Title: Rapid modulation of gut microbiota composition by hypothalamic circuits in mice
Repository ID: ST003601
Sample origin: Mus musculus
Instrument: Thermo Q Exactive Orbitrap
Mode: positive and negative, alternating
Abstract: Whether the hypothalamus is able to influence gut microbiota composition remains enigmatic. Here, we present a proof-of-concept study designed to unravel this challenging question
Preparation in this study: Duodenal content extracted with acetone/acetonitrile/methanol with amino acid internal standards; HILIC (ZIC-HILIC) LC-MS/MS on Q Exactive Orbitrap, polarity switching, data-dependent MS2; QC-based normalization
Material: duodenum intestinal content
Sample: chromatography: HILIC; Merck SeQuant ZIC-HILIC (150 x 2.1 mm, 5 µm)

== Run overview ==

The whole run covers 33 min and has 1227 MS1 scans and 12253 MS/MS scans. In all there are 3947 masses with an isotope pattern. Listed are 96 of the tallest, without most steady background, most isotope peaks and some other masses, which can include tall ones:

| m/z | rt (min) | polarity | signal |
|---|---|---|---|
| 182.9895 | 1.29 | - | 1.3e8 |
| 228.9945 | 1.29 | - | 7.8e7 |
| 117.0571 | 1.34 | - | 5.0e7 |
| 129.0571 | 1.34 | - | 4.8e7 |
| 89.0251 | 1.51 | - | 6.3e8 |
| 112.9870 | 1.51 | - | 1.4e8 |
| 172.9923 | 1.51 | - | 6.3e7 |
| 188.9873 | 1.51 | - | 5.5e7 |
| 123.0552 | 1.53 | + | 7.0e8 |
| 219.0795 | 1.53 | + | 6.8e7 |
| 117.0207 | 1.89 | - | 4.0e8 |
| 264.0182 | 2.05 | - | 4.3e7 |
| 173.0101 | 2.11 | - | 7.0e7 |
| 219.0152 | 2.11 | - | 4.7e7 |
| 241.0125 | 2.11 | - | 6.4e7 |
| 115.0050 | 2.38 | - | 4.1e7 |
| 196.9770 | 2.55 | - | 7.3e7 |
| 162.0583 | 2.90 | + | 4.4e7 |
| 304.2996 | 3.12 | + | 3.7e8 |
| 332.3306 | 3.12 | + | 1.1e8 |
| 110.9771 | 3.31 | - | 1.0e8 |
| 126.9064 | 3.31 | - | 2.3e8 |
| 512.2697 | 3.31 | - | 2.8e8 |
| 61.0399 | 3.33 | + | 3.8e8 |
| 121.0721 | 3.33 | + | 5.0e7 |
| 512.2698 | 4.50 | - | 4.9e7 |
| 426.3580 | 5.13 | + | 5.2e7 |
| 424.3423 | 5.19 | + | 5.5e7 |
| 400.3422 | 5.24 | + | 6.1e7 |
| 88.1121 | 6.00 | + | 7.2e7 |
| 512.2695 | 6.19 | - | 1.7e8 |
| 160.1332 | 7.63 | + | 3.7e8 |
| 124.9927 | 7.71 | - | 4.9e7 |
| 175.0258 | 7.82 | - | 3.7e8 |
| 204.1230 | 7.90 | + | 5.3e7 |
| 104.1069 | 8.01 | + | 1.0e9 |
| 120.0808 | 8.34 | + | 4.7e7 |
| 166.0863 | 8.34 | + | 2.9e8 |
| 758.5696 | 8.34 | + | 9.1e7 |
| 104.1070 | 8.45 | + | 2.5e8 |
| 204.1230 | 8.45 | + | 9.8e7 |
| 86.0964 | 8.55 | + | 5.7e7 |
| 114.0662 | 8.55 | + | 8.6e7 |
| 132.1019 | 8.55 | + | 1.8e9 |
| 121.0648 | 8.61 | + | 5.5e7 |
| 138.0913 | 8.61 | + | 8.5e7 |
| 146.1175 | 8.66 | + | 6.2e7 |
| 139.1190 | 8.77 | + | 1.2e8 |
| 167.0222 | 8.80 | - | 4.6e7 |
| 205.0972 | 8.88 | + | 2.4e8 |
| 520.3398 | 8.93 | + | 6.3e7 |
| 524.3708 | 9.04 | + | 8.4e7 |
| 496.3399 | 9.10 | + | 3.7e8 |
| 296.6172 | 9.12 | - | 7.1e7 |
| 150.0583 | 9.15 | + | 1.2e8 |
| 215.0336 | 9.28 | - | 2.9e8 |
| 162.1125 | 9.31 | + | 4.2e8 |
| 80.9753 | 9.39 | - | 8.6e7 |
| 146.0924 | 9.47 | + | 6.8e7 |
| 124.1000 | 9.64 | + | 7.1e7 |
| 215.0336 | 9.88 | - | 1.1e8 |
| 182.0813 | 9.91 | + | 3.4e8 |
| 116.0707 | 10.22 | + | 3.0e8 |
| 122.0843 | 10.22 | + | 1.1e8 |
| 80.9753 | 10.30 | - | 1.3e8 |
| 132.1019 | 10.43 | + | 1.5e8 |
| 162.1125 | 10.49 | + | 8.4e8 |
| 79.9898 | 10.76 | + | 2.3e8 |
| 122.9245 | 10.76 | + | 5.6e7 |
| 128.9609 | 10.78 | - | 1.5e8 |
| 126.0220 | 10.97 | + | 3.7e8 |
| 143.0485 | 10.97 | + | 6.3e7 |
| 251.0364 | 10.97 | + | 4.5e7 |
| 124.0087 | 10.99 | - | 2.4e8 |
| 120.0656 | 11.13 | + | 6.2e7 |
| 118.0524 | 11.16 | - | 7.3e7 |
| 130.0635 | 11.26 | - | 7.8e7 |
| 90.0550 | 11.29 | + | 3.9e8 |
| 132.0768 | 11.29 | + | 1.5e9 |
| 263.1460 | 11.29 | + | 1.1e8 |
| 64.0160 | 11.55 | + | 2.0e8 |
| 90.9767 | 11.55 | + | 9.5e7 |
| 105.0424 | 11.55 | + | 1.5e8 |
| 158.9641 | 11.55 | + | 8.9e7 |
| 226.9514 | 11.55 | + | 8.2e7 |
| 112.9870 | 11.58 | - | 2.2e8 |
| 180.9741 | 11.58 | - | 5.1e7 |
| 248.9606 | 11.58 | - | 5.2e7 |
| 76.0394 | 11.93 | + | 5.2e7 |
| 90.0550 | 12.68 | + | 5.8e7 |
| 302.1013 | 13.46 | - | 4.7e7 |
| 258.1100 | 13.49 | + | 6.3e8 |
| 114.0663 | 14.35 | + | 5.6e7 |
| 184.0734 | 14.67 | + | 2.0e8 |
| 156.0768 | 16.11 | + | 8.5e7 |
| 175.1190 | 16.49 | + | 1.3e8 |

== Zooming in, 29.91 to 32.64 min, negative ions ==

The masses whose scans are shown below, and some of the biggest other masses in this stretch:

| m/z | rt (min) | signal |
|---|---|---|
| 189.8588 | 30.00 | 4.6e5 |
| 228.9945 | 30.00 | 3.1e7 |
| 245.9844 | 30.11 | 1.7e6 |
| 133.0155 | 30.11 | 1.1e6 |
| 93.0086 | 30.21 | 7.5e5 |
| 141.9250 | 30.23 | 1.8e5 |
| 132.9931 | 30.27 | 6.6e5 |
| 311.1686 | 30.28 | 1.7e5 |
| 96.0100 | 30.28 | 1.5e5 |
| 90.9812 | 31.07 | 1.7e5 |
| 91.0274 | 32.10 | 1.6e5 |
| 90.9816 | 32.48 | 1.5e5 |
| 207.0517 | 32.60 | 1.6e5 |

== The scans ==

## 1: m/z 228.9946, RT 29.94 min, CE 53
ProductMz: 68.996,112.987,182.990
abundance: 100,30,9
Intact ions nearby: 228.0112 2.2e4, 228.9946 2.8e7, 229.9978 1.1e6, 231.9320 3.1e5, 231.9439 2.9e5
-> Best ion formula, uncertain: C4H3F6O4-.
Fragment ions: 68.996 CF3-; 182.990 C3HF6O2-

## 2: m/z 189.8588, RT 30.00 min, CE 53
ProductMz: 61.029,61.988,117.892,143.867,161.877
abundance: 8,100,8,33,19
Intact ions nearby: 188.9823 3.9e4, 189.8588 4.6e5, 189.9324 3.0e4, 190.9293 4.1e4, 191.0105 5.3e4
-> Reads as inorganic or metal-containing ion. A better scan would help confirm this.

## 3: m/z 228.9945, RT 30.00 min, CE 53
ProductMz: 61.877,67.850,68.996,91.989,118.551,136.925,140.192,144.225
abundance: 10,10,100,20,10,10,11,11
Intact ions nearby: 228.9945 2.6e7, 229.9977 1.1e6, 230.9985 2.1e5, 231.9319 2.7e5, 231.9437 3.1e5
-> Composition C4H3F6O4-; not identified further. A better scan would help confirm this.
Fragment ions: 68.996 CF3-

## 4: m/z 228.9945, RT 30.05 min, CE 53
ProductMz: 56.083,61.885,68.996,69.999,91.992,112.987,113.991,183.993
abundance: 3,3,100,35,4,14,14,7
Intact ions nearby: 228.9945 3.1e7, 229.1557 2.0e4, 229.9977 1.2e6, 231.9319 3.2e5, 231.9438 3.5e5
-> Composition C4H3F6O4-; not identified further. A better scan would help confirm this.
Fragment ions: 68.996 CF3-

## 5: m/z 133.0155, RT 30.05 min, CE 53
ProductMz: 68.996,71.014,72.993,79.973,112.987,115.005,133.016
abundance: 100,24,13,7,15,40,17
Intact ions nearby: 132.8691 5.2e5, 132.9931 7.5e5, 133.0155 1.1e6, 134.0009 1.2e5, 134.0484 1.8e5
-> Best ion formula, uncertain: C5HN4O-. A better scan would help confirm this. Much of the strong signal is not assigned to this ion. The spectrum may be mixed.

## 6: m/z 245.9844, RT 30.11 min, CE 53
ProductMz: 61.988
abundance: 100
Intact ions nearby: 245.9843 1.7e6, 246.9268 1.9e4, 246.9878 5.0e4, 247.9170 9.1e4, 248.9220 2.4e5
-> Candidate ion formulas, none certain: C4H9NO7PS-, score 0.18. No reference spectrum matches.

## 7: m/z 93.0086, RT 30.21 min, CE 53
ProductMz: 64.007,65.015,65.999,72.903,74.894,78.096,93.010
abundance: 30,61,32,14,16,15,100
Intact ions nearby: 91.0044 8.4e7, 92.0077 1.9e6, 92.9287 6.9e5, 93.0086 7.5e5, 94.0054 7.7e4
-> Precursor loses HCN to 65.999, CO to 65.015. No formula scored well. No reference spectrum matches. The spectrum may be mixed.

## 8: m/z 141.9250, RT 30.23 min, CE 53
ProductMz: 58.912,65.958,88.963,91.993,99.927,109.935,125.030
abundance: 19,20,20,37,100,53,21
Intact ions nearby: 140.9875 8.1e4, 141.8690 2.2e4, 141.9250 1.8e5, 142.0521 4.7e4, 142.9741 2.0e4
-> Reads as inorganic or metal-containing ion. A better scan would help confirm this.

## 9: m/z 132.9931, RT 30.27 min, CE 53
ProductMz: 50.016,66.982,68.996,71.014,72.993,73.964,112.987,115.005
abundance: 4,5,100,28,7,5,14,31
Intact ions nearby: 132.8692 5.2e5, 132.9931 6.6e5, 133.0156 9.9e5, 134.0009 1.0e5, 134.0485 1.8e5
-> Fragments with one fitting formula: 71.014 C3H3O2-. No formula scored well. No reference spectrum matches. The spectrum may be mixed.

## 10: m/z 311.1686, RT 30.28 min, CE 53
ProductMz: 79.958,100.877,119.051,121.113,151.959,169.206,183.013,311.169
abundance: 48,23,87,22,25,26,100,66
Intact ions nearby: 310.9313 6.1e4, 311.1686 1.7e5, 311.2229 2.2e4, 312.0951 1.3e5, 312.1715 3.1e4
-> Composition C17H27O3S-; not identified further. A better scan would help confirm this.

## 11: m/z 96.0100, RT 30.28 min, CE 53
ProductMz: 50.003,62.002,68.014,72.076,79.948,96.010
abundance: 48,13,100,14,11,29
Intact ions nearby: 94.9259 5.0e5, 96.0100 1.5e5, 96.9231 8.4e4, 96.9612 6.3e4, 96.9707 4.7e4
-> Precursor loses CO to 68.014, CH2O2 to 50.003. Fragments with one fitting formula: 68.014 C3H2NO-. No formula scored well. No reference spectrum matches.

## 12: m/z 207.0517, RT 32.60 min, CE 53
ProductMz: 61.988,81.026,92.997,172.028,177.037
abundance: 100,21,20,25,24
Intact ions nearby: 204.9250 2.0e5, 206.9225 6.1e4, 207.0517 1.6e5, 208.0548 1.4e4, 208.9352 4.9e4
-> Candidate ion formulas, none certain: C8H7N4O3-, score 0.22. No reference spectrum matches.

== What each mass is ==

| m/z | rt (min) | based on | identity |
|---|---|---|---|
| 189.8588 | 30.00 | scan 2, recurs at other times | probably an inorganic or metal-containing ion (perhaps background, or a peak's tail) |
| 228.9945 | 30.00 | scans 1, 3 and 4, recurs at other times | tentatively C4H3F6O4- (perhaps background, or a peak's tail) |
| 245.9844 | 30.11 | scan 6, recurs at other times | not assigned (perhaps background, or a peak's tail) |
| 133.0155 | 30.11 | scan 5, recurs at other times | tentatively C5HN4O- (the spectrum may be mixed) (perhaps background, or a peak's tail) |
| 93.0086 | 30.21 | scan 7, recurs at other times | not assigned (perhaps background, or a peak's tail) |
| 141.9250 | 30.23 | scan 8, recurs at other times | probably an inorganic or metal-containing ion (perhaps background, or a peak's tail) |
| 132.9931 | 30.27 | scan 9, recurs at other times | not assigned (perhaps background, or a peak's tail) |
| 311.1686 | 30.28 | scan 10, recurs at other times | probably C17H27O3S- (perhaps background, or a peak's tail) |
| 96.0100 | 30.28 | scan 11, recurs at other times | not assigned (perhaps background, or a peak's tail) |
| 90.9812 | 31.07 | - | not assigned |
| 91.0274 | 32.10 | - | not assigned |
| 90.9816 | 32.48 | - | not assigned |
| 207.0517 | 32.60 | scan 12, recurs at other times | not assigned (perhaps background, or a peak's tail) |